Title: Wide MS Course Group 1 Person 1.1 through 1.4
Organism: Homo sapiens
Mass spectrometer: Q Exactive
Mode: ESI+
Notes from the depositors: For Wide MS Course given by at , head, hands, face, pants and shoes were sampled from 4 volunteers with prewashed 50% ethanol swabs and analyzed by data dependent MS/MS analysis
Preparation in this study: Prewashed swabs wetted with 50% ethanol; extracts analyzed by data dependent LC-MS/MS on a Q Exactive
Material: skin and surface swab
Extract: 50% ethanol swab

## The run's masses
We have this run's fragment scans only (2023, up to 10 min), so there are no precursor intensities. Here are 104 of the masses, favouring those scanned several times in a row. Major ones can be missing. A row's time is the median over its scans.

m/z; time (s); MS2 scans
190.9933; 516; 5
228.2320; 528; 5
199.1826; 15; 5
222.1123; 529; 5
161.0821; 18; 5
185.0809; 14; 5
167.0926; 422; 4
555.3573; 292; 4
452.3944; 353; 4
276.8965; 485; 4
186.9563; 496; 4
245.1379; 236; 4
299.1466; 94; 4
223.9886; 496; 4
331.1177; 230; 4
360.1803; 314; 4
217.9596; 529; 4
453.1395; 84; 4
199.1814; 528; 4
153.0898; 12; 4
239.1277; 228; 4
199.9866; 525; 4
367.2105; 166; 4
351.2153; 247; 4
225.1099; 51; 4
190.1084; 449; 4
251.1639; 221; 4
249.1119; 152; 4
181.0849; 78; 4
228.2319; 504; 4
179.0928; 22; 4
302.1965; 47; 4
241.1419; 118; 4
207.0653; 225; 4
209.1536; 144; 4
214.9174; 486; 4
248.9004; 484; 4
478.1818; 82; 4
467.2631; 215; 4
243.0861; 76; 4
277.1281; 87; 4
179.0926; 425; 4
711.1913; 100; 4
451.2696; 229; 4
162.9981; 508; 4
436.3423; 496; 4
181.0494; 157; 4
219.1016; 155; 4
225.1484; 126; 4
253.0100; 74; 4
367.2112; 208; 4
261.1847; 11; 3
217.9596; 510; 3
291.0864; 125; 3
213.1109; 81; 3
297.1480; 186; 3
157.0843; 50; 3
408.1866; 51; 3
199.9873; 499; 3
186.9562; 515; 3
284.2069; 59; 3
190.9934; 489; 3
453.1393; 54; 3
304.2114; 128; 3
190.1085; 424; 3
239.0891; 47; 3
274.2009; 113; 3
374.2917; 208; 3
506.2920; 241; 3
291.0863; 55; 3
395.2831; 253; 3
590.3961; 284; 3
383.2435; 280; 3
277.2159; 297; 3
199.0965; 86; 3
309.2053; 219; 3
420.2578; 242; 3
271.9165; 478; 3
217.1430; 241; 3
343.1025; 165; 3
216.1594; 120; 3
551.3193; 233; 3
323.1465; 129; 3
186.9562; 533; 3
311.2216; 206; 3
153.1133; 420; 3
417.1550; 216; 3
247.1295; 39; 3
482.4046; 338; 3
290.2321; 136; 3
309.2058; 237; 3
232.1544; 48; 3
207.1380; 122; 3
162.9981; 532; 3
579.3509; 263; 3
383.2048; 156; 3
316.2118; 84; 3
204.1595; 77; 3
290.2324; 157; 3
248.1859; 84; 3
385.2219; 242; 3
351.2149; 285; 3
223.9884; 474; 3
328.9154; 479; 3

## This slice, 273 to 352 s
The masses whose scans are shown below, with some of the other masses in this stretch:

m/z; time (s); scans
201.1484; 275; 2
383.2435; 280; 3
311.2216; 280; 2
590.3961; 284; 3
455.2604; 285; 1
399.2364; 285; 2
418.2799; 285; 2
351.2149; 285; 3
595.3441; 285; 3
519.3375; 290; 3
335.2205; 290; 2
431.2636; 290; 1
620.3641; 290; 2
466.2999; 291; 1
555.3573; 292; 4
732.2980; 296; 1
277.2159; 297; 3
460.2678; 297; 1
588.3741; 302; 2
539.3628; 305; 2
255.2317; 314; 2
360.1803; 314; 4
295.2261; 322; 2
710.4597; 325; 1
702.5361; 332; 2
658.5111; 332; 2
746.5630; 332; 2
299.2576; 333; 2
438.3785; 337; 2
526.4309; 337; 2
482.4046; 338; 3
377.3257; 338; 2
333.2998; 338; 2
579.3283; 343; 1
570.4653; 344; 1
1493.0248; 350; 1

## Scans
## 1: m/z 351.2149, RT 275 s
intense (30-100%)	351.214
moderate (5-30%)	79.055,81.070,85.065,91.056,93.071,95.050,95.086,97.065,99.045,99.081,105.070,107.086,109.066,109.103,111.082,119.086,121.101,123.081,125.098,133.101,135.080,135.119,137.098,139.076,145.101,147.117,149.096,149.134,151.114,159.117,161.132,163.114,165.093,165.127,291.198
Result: Ion formula probably C18H32NaO5+.
Peak assignments: 79.055: C6H7+; 81.070: C6H9+; 85.065: C5H9O+; 95.086: C7H11+; 97.065: C6H9O+; 99.045: C5H7O2+; 99.081: C6H11O+; 105.070: C8H9+; 107.086: C8H11+; 119.086: C9H11+; 133.101: C10H13+; 139.076: C8H11O2+; 145.101: C11H13+; 147.117: C11H15+; 149.096: C10H13O+; 159.117: C12H15+; 161.132: C12H17+; 165.127: C11H17O+; 351.214: precursor

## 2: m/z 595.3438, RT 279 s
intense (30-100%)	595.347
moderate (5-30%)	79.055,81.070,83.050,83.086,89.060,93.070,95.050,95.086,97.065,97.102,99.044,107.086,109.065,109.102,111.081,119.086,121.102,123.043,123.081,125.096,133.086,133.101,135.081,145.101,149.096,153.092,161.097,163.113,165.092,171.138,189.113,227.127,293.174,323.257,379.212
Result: Tentative formulas, best first: C27H51N2O12+ 0.23. Fragments with one fitting formula: 171.138 C10H19O2+, 145.101 C11H13+, 133.101 C10H13+, 133.086 C6H13O3+, 119.086 C9H11+, 109.102 C8H13+, 109.065 C7H9O+, 107.086 C8H11+, 99.044 C5H7O2+, 97.102 C7H13+, 97.065 C6H9O+, 95.086 C7H11+, 93.070 C7H9+, 89.060 C4H9O2+, 83.086 C6H11+, 81.070 C6H9+. Possible markers: 133.086 (polyethylene glycol unit), 89.060 (polyethylene glycol unit).

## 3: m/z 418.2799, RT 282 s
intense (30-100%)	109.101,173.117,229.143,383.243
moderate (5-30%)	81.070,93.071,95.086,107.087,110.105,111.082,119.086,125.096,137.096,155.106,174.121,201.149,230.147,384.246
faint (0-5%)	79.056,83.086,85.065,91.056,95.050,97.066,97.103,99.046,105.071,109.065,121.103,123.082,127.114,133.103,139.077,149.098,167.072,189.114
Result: Ion formula probably C21H40NO7+.
Peak assignments: 81.070: C6H9+; 83.086: C6H11+; 95.086: C7H11+; 109.065: C7H9O+; 109.101: C8H13+; 119.086: C9H11+; 137.096: C9H13O+; 155.106: C9H15O2+; 173.117: C9H17O3+; 201.149: C11H21O3+; 229.143: C12H21O4+; 383.243: C21H35O6+ loss of H2O + NH3

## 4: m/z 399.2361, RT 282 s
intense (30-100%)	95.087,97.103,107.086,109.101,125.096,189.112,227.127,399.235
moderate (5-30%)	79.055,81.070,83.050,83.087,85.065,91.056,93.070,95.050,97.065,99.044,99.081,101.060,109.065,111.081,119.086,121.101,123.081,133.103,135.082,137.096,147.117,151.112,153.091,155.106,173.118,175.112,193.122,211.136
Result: Tentative formulas, best first: C21H35O7+ 0.11. Fragments with one fitting formula: 173.118 C9H17O3+, 155.106 C9H15O2+, 153.091 C9H13O2+, 151.112 C10H15O+, 147.117 C11H15+, 137.096 C9H13O+, 119.086 C9H11+, 111.081 C7H11O+, 109.101 C8H13+, 109.065 C7H9O+, 107.086 C8H11+, 101.060 C5H9O2+, 99.081 C6H11O+, 99.044 C5H7O2+, 97.065 C6H9O+, 95.050 C6H7O+, 93.070 C7H9+, 85.065 C5H9O+, 83.050 C5H7O+, 81.070 C6H9+, 79.055 C6H7+.

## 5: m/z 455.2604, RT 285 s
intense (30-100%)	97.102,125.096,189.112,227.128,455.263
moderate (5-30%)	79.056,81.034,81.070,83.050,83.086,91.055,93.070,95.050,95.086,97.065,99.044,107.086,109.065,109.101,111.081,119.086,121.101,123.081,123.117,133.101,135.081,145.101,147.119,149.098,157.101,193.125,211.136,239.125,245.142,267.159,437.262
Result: Fragments with one fitting formula: 157.101 C12H13+, 145.101 C11H13+, 133.101 C10H13+, 123.117 C9H15+, 119.086 C9H11+, 111.081 C7H11O+, 109.101 C8H13+, 109.065 C7H9O+, 107.086 C8H11+, 99.044 C5H7O2+, 97.102 C7H13+, 97.065 C6H9O+, 95.086 C7H11+, 95.050 C6H7O+, 93.070 C7H9+, 91.055 C7H7+, 83.086 C6H11+, 83.050 C5H7O+, 81.070 C6H9+, 81.034 C5H5O+. Possible markers: 91.055 (benzyl or tropylium).

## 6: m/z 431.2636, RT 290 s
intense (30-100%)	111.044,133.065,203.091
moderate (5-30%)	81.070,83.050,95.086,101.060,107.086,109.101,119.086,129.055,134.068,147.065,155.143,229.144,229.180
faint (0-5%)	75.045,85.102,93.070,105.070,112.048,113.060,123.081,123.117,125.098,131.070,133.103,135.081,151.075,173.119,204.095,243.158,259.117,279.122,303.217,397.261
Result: Likely formula C22H38O8 ([M+H]+, ion C22H39O8+).
Peak assignments: 81.070: C6H9+; 83.050: C5H7O+; 95.086: C7H11+; 101.060: C5H9O2+; 107.086: C8H11+; 109.101: C8H13+; 111.044: C6H7O2+; 119.086: C9H11+; 129.055: C6H9O3+; 133.065: C9H9O+; 147.065: C6H11O4+; 151.075: C9H11O2+; 155.143: C10H19O+; 203.091: C9H15O5+; 229.144: C12H21O4+; 229.180: C13H25O3+

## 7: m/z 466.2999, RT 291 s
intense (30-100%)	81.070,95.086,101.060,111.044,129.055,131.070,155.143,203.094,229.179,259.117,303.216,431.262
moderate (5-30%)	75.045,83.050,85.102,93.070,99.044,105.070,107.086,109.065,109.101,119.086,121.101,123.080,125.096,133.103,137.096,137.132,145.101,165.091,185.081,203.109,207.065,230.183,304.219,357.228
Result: Ion formula probably C22H44NO9+.
Peak assignments: 75.045: C3H7O2+; 81.070: C6H9+; 83.050: C5H7O+; 85.102: C6H13+; 93.070: C7H9+; 95.086: C7H11+; 99.044: C5H7O2+; 101.060: C5H9O2+; 105.070: C8H9+; 107.086: C8H11+; 109.065: C7H9O+; 109.101: C8H13+; 111.044: C6H7O2+; 119.086: C9H11+; 129.055: C6H9O3+; 131.070: C6H11O3+; 137.096: C9H13O+; 137.132: C10H17+; 145.101: C11H13+; 155.143: C10H19O+; 165.091: C10H13O2+; 185.081: C9H13O4+; 203.094: C12H13NO2+•; 207.065: C11H11O4+; 229.179: C13H25O3+; 303.216: C16H31O5+; 357.228: C19H33O6+; 431.262: C22H39O8+ loss of H2O + NH3

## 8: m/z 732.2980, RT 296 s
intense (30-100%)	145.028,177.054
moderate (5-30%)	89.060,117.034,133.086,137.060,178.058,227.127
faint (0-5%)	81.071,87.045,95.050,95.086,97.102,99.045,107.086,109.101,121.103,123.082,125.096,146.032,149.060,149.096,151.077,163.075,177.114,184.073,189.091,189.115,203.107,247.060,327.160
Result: [M+NH4]+ of C40H42O12; best candidate, uncertain: COc1cc(C=CC(=O)OCC(Cc2ccc(O)c(OC)c2)C(COC(=O)C=Cc2ccc(O)c(OC)c2)Cc2ccc(O)c(OC)c2)ccc1O. Class: Dibenzylbutane lignans.
Peak assignments: 89.060: C4H9O2+; 117.034: C8H5O+; 133.086: C6H13O3+; 137.060: C8H9O2+; 145.028: C9H5O2+; 177.054: C10H9O3+; 203.107: C13H15O2+; 227.127: C12H19O4+
Ranked candidates for C40H42O12 [M+NH4]+: COc1cc(C=CC(=O)OCC(Cc2ccc(O)c(OC)c2)C(COC(=O)C=Cc2ccc(O)c(OC)c2)Cc2ccc(O)c(OC)c2)ccc1O: 61%; COc1ccc(C=CC(=O)OCC(Cc2ccc(O)c(OC)c2)C(COC(=O)C=Cc2ccc(O)c(OC)c2)Cc2ccc(O)c(OC)c2)cc1O: 7%; something else: 32%

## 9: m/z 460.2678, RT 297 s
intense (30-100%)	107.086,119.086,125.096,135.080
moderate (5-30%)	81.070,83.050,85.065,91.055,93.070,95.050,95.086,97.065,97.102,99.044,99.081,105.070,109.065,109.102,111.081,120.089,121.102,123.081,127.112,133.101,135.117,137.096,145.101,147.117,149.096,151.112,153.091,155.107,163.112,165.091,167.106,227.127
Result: Ion formula probably C26H38NO6+. A better scan would help confirm this.
Peak assignments: 81.070: C6H9+; 83.050: C5H7O+; 85.065: C5H9O+; 91.055: C7H7+; 93.070: C7H9+; 95.050: C6H7O+; 95.086: C7H11+; 97.065: C6H9O+; 97.102: C7H13+; 99.044: C5H7O2+; 99.081: C6H11O+; 105.070: C8H9+; 107.086: C8H11+; 109.065: C7H9O+; 109.102: C8H13+; 111.081: C7H11O+; 119.086: C9H11+; 127.112: C8H15O+; 133.101: C10H13+; 135.117: C10H15+; 137.096: C9H13O+; 145.101: C11H13+; 147.117: C11H15+; 149.096: C10H13O+; 151.112: C10H15O+; 153.091: C9H13O2+; 155.107: C9H15O2+; 163.112: C11H15O+; 165.091: C10H13O2+; 167.106: C10H15O2+; 227.127: C12H19O4+

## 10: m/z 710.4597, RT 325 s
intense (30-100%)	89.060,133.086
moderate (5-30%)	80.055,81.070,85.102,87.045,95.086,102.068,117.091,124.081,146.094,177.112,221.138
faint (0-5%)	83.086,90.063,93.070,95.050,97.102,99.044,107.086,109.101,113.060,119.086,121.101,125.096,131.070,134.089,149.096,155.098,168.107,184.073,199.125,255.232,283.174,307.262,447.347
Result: Tentative formulas, best first: C35H69NO11P+ 0.65. Top candidate: [M+H]+ of C35H68NO11P. Assuming C35H69NO11P+: fragments: 221.138 C10H21O5+, 177.112 C8H17O4+, 133.086 C6H13O3+, 131.070 C6H11O3+, 117.091 C6H13O2+, 109.101 C8H13+, 107.086 C8H11+, 97.102 C7H13+, 95.086 C7H11+, 89.060 C4H9O2+, 87.045 C4H7O2+, 85.102 C6H13+, 81.070 C6H9+.

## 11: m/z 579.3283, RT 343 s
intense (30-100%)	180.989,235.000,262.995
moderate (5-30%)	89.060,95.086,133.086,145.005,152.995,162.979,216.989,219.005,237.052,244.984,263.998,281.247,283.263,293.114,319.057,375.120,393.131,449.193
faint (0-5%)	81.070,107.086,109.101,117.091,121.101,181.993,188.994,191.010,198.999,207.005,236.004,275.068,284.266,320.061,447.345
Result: Fragments with one fitting formula: 133.086 C6H13O3+, 95.086 C7H11+, 89.060 C4H9O2+.

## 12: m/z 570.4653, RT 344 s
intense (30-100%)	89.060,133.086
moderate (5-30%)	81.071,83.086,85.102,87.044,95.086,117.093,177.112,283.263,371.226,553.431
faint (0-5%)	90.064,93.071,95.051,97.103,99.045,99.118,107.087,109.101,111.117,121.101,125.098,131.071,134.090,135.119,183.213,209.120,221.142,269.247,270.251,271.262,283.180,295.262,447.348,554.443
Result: Fragments with one fitting formula: 133.086 C6H13O3+, 95.086 C7H11+, 89.060 C4H9O2+, 87.044 C4H7O2+, 85.102 C6H13+, 83.086 C6H11+, 81.071 C6H9+. Possible markers: 133.086 (polyethylene glycol unit), 89.060 (polyethylene glycol unit).

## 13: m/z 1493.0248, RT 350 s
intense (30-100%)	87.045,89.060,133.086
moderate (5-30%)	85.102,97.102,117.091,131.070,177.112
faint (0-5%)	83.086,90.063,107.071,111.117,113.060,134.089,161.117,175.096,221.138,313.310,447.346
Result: Fragments with one fitting formula: 133.086 C6H13O3+, 131.070 C6H11O3+, 117.091 C6H13O2+, 97.102 C7H13+, 89.060 C4H9O2+, 87.045 C4H7O2+, 85.102 C6H13+. Possible markers: 133.086 (polyethylene glycol unit), 89.060 (polyethylene glycol unit).

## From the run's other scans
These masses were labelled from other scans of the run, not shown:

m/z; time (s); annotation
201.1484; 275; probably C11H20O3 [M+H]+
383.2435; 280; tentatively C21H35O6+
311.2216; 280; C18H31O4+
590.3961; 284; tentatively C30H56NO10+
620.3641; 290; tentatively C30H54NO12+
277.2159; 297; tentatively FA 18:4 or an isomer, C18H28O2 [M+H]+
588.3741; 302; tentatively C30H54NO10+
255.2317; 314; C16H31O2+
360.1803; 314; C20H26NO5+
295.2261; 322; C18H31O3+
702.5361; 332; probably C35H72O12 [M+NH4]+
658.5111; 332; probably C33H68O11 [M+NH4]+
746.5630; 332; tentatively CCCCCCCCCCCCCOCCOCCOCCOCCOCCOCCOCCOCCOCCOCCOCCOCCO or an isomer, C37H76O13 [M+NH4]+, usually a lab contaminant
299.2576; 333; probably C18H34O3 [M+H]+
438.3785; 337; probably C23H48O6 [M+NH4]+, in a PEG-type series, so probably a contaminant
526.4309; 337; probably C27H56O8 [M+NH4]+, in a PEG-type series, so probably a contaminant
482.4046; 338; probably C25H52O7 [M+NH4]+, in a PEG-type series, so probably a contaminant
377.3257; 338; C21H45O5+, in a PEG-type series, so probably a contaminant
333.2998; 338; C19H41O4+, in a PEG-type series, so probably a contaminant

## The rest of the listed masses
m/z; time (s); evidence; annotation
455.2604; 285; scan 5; unknown
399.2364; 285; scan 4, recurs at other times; unknown (perhaps background, or a peak's tail)
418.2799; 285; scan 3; tentatively C21H40NO7+
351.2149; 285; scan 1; tentatively C18H32NaO5+
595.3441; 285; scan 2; unknown
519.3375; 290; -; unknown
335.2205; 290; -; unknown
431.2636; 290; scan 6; probably C22H38O8 [M+H]+
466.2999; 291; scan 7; tentatively C22H44NO9+
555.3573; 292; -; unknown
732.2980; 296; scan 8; tentatively COc1cc(C=CC(=O)OCC(Cc2ccc(O)c(OC)c2)C(COC(=O)C=Cc2ccc(O)c(OC)c2)Cc2ccc(O)c(OC)c2)ccc1O, C40H42O12 [M+NH4]+
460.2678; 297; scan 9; tentatively C26H38NO6+
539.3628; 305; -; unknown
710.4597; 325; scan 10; unknown
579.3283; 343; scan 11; unknown
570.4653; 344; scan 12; unknown
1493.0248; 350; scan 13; unknown